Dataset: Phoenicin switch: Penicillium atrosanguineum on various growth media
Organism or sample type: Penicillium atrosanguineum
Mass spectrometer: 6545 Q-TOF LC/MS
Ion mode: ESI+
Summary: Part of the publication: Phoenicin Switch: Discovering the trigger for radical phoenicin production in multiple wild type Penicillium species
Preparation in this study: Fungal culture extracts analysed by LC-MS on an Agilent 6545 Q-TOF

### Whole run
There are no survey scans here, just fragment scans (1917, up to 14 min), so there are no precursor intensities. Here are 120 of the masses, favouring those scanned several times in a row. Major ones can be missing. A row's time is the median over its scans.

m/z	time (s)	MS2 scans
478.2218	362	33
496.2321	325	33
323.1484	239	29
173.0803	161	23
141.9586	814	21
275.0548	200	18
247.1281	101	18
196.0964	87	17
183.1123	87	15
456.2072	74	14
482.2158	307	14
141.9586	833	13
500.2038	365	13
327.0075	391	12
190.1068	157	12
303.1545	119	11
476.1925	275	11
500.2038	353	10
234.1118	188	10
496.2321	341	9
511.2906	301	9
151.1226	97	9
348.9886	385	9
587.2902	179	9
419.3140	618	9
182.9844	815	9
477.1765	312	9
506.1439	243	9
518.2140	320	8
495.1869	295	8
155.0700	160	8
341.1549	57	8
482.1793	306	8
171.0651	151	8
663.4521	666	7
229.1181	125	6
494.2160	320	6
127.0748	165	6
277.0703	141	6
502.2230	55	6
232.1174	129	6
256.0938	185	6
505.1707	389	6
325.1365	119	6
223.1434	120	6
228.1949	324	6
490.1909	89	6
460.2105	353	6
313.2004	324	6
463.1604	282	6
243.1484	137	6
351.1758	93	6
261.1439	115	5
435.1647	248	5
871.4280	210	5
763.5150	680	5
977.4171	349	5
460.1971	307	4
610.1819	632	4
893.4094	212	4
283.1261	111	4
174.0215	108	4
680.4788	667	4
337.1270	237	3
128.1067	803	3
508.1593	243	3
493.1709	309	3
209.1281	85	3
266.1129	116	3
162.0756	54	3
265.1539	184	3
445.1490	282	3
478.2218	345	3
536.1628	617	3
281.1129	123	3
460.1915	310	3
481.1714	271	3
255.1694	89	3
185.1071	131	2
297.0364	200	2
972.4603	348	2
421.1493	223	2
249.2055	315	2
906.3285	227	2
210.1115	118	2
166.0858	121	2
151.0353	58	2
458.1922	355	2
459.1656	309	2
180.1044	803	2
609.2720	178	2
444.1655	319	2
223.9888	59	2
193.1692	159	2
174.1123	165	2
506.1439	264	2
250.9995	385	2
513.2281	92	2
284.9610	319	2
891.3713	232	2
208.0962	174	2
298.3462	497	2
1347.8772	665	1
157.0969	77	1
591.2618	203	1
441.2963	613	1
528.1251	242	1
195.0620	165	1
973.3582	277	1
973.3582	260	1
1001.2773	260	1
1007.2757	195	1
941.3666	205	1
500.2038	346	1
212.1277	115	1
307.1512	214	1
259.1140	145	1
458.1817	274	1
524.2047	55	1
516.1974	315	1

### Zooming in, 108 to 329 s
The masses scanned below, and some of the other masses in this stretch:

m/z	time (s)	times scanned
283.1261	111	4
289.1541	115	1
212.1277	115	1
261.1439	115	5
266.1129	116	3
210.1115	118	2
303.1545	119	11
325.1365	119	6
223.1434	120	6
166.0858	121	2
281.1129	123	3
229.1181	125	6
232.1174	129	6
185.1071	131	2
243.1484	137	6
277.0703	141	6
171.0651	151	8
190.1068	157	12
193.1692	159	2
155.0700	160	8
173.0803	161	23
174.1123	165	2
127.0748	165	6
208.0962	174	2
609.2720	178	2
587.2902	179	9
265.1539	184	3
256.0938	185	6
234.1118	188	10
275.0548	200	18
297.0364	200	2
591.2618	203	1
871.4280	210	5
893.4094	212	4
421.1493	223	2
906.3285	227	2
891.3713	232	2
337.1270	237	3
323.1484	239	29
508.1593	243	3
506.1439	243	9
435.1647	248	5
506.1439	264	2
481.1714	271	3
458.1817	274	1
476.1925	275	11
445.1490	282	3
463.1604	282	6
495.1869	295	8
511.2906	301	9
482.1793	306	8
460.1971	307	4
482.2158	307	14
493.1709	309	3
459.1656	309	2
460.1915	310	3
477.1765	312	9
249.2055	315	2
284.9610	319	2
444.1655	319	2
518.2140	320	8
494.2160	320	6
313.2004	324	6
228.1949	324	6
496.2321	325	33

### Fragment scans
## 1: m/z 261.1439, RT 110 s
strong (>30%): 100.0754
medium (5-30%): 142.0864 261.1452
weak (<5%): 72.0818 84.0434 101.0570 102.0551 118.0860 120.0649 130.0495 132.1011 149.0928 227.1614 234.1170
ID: Likely formula C11H20N2O5 ([M+H]+, ion C11H21N2O5+).
Peak assignments: 100.0754 C5H10NO+; 142.0864 C7H12NO2+; 261.1452 precursor
Ranked candidates for C11H20N2O5 [M+H]+: CC(=O)NCCCCC(=O)NC(C(=O)O)C(C)O (in silico) (0.21); not listed (0.79)

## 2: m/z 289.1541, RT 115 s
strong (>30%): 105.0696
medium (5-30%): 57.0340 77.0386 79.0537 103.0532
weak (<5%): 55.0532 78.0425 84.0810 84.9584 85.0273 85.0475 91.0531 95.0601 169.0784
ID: Ion formula C16H21N2O3+; adduct and structure open.
Peak assignments: 57.0340 C3H5O+; 77.0386 C6H5+; 79.0537 C6H7+; 103.0532 C8H7+; 105.0696 C8H9+

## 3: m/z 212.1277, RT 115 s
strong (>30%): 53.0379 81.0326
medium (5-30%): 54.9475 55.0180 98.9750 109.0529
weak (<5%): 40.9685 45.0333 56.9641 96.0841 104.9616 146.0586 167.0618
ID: Likely formula C11H17NO3 ([M+H]+, ion C11H18NO3+).
Peak assignments: 45.0333 C2H5O+; 53.0379 C4H5+; 55.0180 C3H3O+; 81.0326 C5H5O+; 109.0529 C6H7NO+•
Ranked candidates for C11H17NO3 [M+H]+: 2-(furan-2-ylmethylamino)-4-methylpentanoic acid, CC(C)CC(NCc1ccco1)C(=O)O (0.21); CCC(C)C(NCc1ccco1)C(=O)O (0.19); not listed (0.60)

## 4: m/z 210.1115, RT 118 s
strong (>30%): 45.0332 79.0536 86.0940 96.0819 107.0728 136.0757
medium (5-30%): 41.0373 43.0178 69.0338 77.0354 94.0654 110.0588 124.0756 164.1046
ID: Ion formula C11H16NO3+; adduct and structure open.
Peak assignments: 43.0178 C2H3O+; 45.0332 C2H5O+; 69.0338 C4H5O+; 79.0536 C6H7+; 94.0654 C6H8N+; 107.0728 C7H9N+•; 110.0588 C6H8NO+; 124.0756 C7H10NO+ (loss of C4H6O2); 136.0757 C8H10NO+ (loss of C3H6O2)
Ranked candidates for C11H15NO3 [M+H]+: p-Lactophenetide, CCOc1ccc(NC(=O)C(C)O)cc1 (0.12); not listed (0.88)

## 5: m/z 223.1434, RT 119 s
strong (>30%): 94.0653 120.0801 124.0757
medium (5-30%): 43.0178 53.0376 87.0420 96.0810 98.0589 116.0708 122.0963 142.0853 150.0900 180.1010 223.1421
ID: Ion formula C12H19N2O2+; adduct and structure open.
Peak assignments: 43.0178 C2H3O+; 53.0376 C4H5+; 94.0653 C6H8N+; 96.0810 C6H10N+; 98.0589 C5H8NO+; 116.0708 C5H10NO2+; 120.0801 C8H10N+; 122.0963 C8H12N+; 124.0757 C7H10NO+ (loss of C5H9NO); 142.0853 C7H12NO2+ (loss of C5H7N); 150.0900 C9H12NO+ (loss of C3H7NO); 180.1010 C10H14NO2+ (loss of C2H5N); 223.1421 precursor

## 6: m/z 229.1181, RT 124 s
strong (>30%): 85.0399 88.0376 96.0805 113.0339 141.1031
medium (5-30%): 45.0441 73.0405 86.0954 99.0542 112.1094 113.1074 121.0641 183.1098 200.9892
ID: Likely formula C10H16N2O4 ([M+H]+, ion C10H17N2O4+). Likely class: Carboxylic acids and derivatives. A better scan would help confirm this.
Peak assignments: 85.0399 C3H5N2O+; 86.0954 C5H12N+; 96.0805 C6H10N+; 99.0542 C4H7N2O+; 113.0339 C4H5N2O2+; 113.1074 C6H13N2+; 121.0641 C8H9O+
Ranked candidates for C10H16N2O4 [M+H]+: CC(C)CC1NC(=O)C(CC(=O)O)NC1=O (0.15); 2-(5-butan-2-yl-3,6-dioxopiperazin-2-yl)acetic acid, CCC(C)C1NC(=O)C(CC(=O)O)NC1=O (in silico) (0.04); not listed (0.81)

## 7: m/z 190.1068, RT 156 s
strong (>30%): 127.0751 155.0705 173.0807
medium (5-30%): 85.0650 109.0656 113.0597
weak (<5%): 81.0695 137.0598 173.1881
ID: Ion formula C8H16NO4+; adduct and structure open.
Peak assignments: 85.0650 C5H9O+; 113.0597 C6H9O2+ (loss of C2H7NO2); 127.0751 C7H11O2+ (loss of CH5NO2); 155.0705 C8H11O3+ (loss of H2O + NH3); 173.0807 C8H13O4+ (loss of NH3)

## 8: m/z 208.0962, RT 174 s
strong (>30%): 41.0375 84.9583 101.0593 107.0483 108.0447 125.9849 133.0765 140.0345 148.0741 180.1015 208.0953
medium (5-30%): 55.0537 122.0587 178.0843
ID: Ion formula C11H14NO3+; adduct and structure open.
Peak assignments: 41.0375 C3H5+; 55.0537 C4H7+; 101.0593 C5H9O2+; 107.0483 C7H7O+; 108.0447 C6H6NO+; 140.0345 C6H6NO3+ (loss of C5H8); 180.1015 C10H14NO2+ (loss of CO); 208.0953 precursor

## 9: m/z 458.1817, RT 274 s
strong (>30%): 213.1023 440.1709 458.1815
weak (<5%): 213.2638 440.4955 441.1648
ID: Best ion formula, uncertain: C25H24N5O4+.
Peak assignments: 213.1023 C13H13N2O+; 440.1709 C25H22N5O3+ (loss of H2O); 458.1815 precursor

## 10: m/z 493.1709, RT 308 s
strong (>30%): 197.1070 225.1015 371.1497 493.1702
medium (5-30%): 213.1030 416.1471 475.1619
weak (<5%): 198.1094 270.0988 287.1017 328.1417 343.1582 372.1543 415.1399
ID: Likely formula C25H24N4O7 ([M+H]+, ion C25H25N4O7+). Likely class: Carboxylic acids and derivatives.
Peak assignments: 197.1070 C13H13N2+; 225.1015 C14H13N2O+; 371.1497 C22H19N4O2+; 493.1702 precursor
Ranked candidates for C25H24N4O7 [M+H]+: CC(=O)OC1(CC(C(=O)O)n2cnc3ccccc3c2=O)c2ccccc2N2C(=O)C(C)(C)N(O)C21 (in silico) (0.15); CC(=O)ON1C2N(C(=O)C1(C)C)c1ccccc1C2(O)CC(C(=O)O)n1cnc2ccccc2c1=O (in silico) (0.06); not listed (0.79)

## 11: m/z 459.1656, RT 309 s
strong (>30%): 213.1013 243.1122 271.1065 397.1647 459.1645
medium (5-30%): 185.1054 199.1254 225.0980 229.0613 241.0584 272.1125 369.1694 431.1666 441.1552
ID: Ion formula C25H23N4O5+; adduct and structure open. Likely class: Carboxylic acids and derivatives.
Peak assignments: 213.1013 C13H13N2O+; 225.0980 C9H13N4O3+; 243.1122 C14H15N2O2+; 271.1065 C15H15N2O3+; 369.1694 C23H21N4O+ (loss of C2H2O4); 397.1647 C24H21N4O2+ (loss of CH2O3); 441.1552 C25H21N4O4+ (loss of H2O); 459.1645 precursor
Ranked candidates: CC(=O)c1nc2ccccc2c(=O)n1C1CC2(OC1=O)c1ccccc1N1C(=O)C(C)(C)NC12 as [M+H]+ (0.09); CC(=O)c1nc2ccccc2c(=O)n1C(CC1(O)c2ccccc2N2C(=O)C(C)(C)NC21)C(=O)O as [M+H-H2O]+ (0.04); not listed (0.87)

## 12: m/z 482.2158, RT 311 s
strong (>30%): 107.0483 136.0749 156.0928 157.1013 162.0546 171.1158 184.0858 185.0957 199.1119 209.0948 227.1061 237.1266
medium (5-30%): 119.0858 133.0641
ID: Ion formula C27H32NO7+; adduct and structure open.
Peak assignments: 107.0483 C7H7O+; 119.0858 C9H11+; 133.0641 C9H9O+; 136.0749 C8H10NO+; 156.0928 C12H12+•; 157.1013 C12H13+; 162.0546 C9H8NO2+; 171.1158 C13H15+; 185.0957 C13H13O+; 199.1119 C14H15O+; 209.0948 C15H13O+; 227.1061 C15H15O2+; 237.1266 C17H17O+

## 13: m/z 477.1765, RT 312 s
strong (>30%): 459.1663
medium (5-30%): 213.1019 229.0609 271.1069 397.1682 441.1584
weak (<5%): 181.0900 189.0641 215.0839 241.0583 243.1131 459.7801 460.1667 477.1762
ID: Likely formula C25H24N4O6 ([M+H]+, ion C25H25N4O6+).
Peak assignments: 213.1019 C13H13N2O+; 229.0609 C12H9N2O3+; 271.1069 C15H15N2O3+; 459.1663 C25H23N4O5+ (loss of H2O); 477.1762 precursor

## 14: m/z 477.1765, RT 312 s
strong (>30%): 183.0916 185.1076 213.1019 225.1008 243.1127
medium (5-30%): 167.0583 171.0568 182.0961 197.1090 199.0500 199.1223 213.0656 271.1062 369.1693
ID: Likely formula C25H24N4O6 ([M+H]+, ion C25H25N4O6+).
Peak assignments: 182.0961 C13H12N+; 183.0916 C12H11N2+; 185.1076 C12H13N2+; 199.0500 C11H7N2O2+; 199.1223 C13H15N2+; 213.0656 C12H9N2O2+; 213.1019 C13H13N2O+; 225.1008 C14H13N2O+; 243.1127 C14H15N2O2+; 271.1062 C15H15N2O3+
Ranked candidates for C25H24N4O6 [M+H]+: CC(=O)c1nc2ccccc2c(=O)n1C(CC1(O)c2ccccc2N2C(=O)C(C)(C)NC21)C(=O)O (0.17); not listed (0.83)

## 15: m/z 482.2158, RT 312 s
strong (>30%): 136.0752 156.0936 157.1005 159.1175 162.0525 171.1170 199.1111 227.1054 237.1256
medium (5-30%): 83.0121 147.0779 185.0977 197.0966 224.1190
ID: Ion formula C27H32NO7+; adduct and structure open.
Peak assignments: 83.0121 C4H3O2+; 136.0752 C8H10NO+; 156.0936 C12H12+•; 157.1005 C12H13+; 171.1170 C13H15+; 199.1111 C14H15O+; 224.1190 C16H16O+•; 227.1054 C15H15O2+

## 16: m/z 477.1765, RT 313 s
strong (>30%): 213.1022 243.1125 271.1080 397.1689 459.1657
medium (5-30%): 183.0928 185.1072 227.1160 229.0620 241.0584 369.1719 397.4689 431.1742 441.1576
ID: Likely formula C25H24N4O6 ([M+H]+, ion C25H25N4O6+). Likely class: Carboxylic acids and derivatives.
Peak assignments: 185.1072 C12H13N2+; 213.1022 C13H13N2O+; 241.0584 C10H11NO6+•; 243.1125 C14H15N2O2+; 271.1080 C15H15N2O3+; 459.1657 C25H23N4O5+ (loss of H2O)
Ranked candidates for C25H24N4O6 [M+H]+: CC(=O)c1nc2ccccc2c(=O)n1C(CC1(O)c2ccccc2N2C(=O)C(C)(C)NC21)C(=O)O (0.23); not listed (0.77)

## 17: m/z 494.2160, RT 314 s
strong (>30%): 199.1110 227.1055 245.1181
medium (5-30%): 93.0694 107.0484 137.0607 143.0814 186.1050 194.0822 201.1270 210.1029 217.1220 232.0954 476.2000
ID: Ion formula C28H32NO7+; adduct and structure open.
Peak assignments: 93.0694 C7H9+; 107.0484 C7H7O+; 199.1110 C14H15O+; 201.1270 C14H17O+; 210.1029 C15H14O+•; 217.1220 C14H17O2+; 227.1055 C15H15O2+; 232.0954 C13H14NO3+

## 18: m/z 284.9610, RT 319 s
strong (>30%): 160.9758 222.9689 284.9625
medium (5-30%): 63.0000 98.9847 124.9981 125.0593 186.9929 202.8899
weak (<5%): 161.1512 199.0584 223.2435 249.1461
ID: [M+H]+, C6H12Cl3O4P, O=P(OCCCl)(OCCCl)OCCCl, Tris(2-chloroethyl) phosphate [level 2]. Class: Organic phosphoric acids and derivatives.

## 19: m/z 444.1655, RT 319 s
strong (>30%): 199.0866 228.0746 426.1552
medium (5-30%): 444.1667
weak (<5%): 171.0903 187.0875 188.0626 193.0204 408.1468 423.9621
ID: Likely formula C24H21N5O4 ([M+H]+, ion C24H22N5O4+). Likely class: Diazanaphthalenes.
Peak assignments: 171.0903 C11H11N2+; 199.0866 C12H11N2O+; 426.1552 C24H20N5O3+ (loss of H2O); 444.1667 precursor
Ranked candidates for C24H21N5O4 [M+H]+: BRD-K35234321-001-01-9, CC1C(=O)N2c3ccccc3C3(O)CC4C(=O)NC(C)(c5nc6ccccc6c(=O)n54)N1C23 (0.42); Fumiquinazoline, CC1NC2N(C1=O)c1ccccc1C21CC2C(=O)NC(C)(O1)c1nc3ccccc3c(=O)n12 (0.04); not listed (0.54)

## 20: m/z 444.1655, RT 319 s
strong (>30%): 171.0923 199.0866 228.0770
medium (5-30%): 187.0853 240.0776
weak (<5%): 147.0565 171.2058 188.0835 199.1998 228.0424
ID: Likely formula C24H21N5O4 ([M+H]+, ion C24H22N5O4+). Likely class: Diazanaphthalenes.
Peak assignments: 187.0853 C11H11N2O+; 199.0866 C12H11N2O+; 228.0770 C12H10N3O2+

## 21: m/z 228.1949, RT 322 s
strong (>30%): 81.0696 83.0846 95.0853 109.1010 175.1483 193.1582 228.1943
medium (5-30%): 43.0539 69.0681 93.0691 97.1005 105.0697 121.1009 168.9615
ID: Ion formula C13H26NO2+; adduct and structure open.
Peak assignments: 43.0539 C3H7+; 81.0696 C6H9+; 83.0846 C6H11+; 93.0691 C7H9+; 95.0853 C7H11+; 97.1005 C7H13+; 105.0697 C8H9+; 109.1010 C8H13+; 121.1009 C9H13+; 175.1483 C13H19+ (loss of 2 H2O + NH3); 193.1582 C13H21O+ (loss of H2O + NH3); 228.1943 precursor

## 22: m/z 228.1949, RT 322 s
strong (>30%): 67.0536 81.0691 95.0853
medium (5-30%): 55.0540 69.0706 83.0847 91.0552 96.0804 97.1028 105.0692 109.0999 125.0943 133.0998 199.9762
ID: Ion formula C13H26NO2+; adduct and structure open.
Peak assignments: 55.0540 C4H7+; 67.0536 C5H7+; 69.0706 C5H9+; 81.0691 C6H9+; 83.0847 C6H11+; 95.0853 C7H11+; 96.0804 C6H10N+; 105.0692 C8H9+; 109.0999 C8H13+; 133.0998 C10H13+

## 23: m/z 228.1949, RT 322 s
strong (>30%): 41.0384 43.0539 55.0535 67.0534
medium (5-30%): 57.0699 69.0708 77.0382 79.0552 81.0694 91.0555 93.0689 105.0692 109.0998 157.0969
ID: Ion formula C13H26NO2+; adduct and structure open.
Peak assignments: 41.0384 C3H5+; 43.0539 C3H7+; 55.0535 C4H7+; 57.0699 C4H9+; 67.0534 C5H7+; 77.0382 C6H5+; 81.0694 C6H9+; 93.0689 C7H9+; 105.0692 C8H9+

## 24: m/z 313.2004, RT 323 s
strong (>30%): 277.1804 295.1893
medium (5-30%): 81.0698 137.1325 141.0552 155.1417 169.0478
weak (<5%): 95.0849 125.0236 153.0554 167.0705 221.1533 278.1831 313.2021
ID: Likely formula C17H28O5 ([M+H]+, ion C17H29O5+). Likely class: Fatty Acyls.
Peak assignments: 81.0698 C6H9+; 95.0849 C7H11+; 137.1325 C10H17+; 141.0552 C7H9O3+; 155.1417 C10H19O+; 295.1893 C17H27O4+ (loss of H2O); 313.2021 precursor
Ranked candidates for C17H28O5 [M+H]+: CCCCCCCC(O)CC(O)Cc1cc(O)c(C)c(=O)o1 (0.18); not listed (0.82)

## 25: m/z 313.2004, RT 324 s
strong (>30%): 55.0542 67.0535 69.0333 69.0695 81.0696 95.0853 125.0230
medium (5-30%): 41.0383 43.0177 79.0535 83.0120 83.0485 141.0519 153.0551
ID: Likely formula C17H28O5 ([M+H]+, ion C17H29O5+).
Peak assignments: 41.0383 C3H5+; 43.0177 C2H3O+; 55.0542 C4H7+; 67.0535 C5H7+; 69.0333 C4H5O+; 69.0695 C5H9+; 79.0535 C6H7+; 81.0696 C6H9+; 83.0120 C4H3O2+; 83.0485 C5H7O+; 95.0853 C7H11+; 125.0230 C6H5O3+; 153.0551 C8H9O3+

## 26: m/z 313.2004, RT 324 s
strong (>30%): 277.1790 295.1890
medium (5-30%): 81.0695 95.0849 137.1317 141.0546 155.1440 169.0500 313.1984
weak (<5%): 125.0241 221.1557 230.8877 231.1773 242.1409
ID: Likely formula C17H28O5 ([M+H]+, ion C17H29O5+). Likely class: Fatty Acyls.
Peak assignments: 81.0695 C6H9+; 95.0849 C7H11+; 137.1317 C10H17+; 141.0546 C7H9O3+; 169.0500 C8H9O4+; 277.1790 C17H25O3+ (loss of 2 H2O); 295.1890 C17H27O4+ (loss of H2O); 313.1984 precursor
Ranked candidates for C17H28O5 [M+H]+: CCCCCCCC(O)CC(O)Cc1cc(O)c(C)c(=O)o1 (0.18); not listed (0.82)

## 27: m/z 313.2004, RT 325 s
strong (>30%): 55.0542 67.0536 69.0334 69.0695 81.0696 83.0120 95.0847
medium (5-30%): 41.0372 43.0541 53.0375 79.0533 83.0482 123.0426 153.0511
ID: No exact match. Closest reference: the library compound, Cc1c(O)cc(CC(O)C(C)C(O)C(C)C)oc1=O ([M+H]+ 271.1540), shifted by +42.0470 (+C3H6). Formula C17H28O5, [M+H]+. Treat the relationship as a lead only.
Peak assignments: 43.0541 C3H7+; 53.0375 C4H5+; 55.0542 C4H7+; 67.0536 C5H7+; 69.0334 C4H5O+; 69.0695 C5H9+; 79.0533 C6H7+; 81.0696 C6H9+; 83.0120 C4H3O2+; 83.0482 C5H7O+; 95.0847 C7H11+

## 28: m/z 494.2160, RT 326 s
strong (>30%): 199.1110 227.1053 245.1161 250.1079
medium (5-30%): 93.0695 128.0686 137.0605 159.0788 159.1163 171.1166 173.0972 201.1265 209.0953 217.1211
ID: Ion formula C28H32NO7+; adduct and structure open.
Peak assignments: 93.0695 C7H9+; 159.1163 C12H15+; 171.1166 C13H15+; 199.1110 C14H15O+; 201.1265 C14H17O+; 209.0953 C15H13O+; 217.1211 C14H17O2+; 227.1053 C15H15O2+; 245.1161 C15H17O3+

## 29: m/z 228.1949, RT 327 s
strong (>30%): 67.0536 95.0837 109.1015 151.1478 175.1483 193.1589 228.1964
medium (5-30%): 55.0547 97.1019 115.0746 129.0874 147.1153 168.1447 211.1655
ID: Ion formula C13H26NO2+; adduct and structure open.
Peak assignments: 55.0547 C4H7+; 67.0536 C5H7+; 109.1015 C8H13+; 115.0746 C6H11O2+; 151.1478 C11H19+ (loss of C2H7NO2); 175.1483 C13H19+ (loss of 2 H2O + NH3); 193.1589 C13H21O+ (loss of H2O + NH3); 228.1964 precursor

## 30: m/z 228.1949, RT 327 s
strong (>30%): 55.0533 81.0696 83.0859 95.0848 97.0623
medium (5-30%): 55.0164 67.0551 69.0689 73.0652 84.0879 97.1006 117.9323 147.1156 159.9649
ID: Ion formula C13H26NO2+; adduct and structure open.
Peak assignments: 55.0533 C4H7+; 69.0689 C5H9+; 73.0652 C4H9O+; 81.0696 C6H9+; 83.0859 C6H11+; 95.0848 C7H11+; 97.1006 C7H13+; 147.1156 C11H15+

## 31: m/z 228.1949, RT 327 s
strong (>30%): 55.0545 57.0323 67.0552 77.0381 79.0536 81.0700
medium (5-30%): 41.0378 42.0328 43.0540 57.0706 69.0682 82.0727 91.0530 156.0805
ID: Likely formula C13H25NO2 ([M+H]+, ion C13H26NO2+).
Peak assignments: 41.0378 C3H5+; 42.0328 C2H4N+; 43.0540 C3H7+; 55.0545 C4H7+; 57.0706 C4H9+; 77.0381 C6H5+; 79.0536 C6H7+; 81.0700 C6H9+; 91.0530 C7H7+
Ranked candidates for C13H25NO2 [M+H]+: 13-oxotridecanamide, NC(=O)CCCCCCCCCCCC=O (0.14); 12-oxotridecanamide, CC(=O)CCCCCCCCCCC(N)=O (0.06); not listed (0.80)

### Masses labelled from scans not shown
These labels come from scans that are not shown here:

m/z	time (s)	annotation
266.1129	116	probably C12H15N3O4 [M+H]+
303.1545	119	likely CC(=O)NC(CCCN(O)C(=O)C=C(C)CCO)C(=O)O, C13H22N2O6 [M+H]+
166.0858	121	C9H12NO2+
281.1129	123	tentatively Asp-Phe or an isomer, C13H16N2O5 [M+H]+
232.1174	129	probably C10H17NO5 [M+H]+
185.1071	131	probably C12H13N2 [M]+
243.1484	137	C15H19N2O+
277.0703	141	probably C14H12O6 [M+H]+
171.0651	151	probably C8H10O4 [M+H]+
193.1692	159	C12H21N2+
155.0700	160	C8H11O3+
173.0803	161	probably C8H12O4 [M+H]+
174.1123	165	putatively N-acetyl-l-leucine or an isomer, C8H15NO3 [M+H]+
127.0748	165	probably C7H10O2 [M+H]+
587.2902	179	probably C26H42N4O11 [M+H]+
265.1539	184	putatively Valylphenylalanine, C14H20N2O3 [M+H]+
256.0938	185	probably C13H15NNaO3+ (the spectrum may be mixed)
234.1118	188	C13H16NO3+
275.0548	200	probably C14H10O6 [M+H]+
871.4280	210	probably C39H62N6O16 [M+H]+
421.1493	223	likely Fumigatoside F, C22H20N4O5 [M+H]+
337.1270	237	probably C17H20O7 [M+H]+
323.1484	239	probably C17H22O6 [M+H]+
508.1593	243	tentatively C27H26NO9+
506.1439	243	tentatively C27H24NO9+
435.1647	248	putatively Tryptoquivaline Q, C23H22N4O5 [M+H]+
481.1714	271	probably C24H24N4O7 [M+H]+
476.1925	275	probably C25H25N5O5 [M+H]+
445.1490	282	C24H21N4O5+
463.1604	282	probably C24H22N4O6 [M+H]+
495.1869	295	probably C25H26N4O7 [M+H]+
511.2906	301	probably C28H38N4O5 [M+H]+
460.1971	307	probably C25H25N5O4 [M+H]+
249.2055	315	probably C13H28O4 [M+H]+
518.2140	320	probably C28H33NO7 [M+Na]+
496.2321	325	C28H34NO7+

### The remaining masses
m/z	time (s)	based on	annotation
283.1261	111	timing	probably [M+Na]+ of the molecule that gives 261.1439 (C11H20N2O5)
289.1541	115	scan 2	C16H21N2O3+
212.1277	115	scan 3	probably C11H17NO3 [M+H]+
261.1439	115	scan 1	probably C11H20N2O5 [M+H]+
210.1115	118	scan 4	C11H16NO3+
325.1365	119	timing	probably [M+Na]+ of the molecule that gives 303.1545 (likely CC(=O)NC(CCCN(O)C(=O)C=C(C)CCO)C(=O)O)
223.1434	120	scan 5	C12H19N2O2+
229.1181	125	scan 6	probably C10H16N2O4 [M+H]+
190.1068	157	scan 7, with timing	probably [M+NH4]+ of the molecule that gives 173.0803 (C8H12O4)
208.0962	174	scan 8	C11H14NO3+
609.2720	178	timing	probably [M+Na]+ of the molecule that gives 587.2902 (C26H42N4O11)
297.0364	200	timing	probably [M+Na]+ of the molecule that gives 275.0548 (C14H10O6)
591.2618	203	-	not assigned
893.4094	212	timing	probably [M+Na]+ of the molecule that gives 871.4280 (C39H62N6O16)
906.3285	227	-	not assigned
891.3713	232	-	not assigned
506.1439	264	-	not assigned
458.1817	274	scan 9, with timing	probably [M+H-H2O]+ of the molecule that gives 476.1925 (C25H25N5O5)
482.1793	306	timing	probably [M+Na]+ of the molecule that gives 460.1971 (C25H25N5O4)
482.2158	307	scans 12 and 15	C27H32NO7+
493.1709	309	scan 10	probably C25H24N4O7 [M+H]+
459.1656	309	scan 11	C25H23N4O5+
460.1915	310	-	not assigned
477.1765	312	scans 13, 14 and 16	probably C25H24N4O6 [M+H]+
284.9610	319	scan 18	putatively Tris(2-chloroethyl) phosphate, C6H12Cl3O4P [M+H]+, usually a lab contaminant
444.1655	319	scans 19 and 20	probably C24H21N5O4 [M+H]+
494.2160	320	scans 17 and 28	C28H32NO7+
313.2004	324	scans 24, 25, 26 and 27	probably C17H28O5 [M+H]+
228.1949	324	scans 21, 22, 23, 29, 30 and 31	probably C13H25NO2 [M+H]+

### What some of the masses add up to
- At 115 s, 2 masses probably come from one molecule, C11H20N2O5: 261.1439 [M+H]+ and 283.1261 [M+Na]+.
- At 119 s, 2 masses probably come from one molecule, likely CC(=O)NC(CCCN(O)C(=O)C=C(C)CCO)C(=O)O (C13H22N2O6): 303.1545 [M+H]+ and 325.1365 [M+Na]+.
- At 161 s, 2 masses probably come from one molecule, C8H12O4: 173.0803 [M+H]+ and 190.1068 [M+NH4]+.
- At 179 s, 2 masses probably come from one molecule, C26H42N4O11: 587.2902 [M+H]+ and 609.2720 [M+Na]+.
- At 200 s, 2 masses probably come from one molecule, C14H10O6: 275.0548 [M+H]+ and 297.0364 [M+Na]+.
- At 210 s, 2 masses probably come from one molecule, C39H62N6O16: 871.4280 [M+H]+ and 893.4094 [M+Na]+.
- At 275 s, 2 masses probably come from one molecule, C25H25N5O5: 476.1925 [M+H]+ and 458.1817 [M+H-H2O]+.
- At 307 s, 2 masses probably come from one molecule, C25H25N5O4: 460.1971 [M+H]+ and 482.1793 [M+Na]+.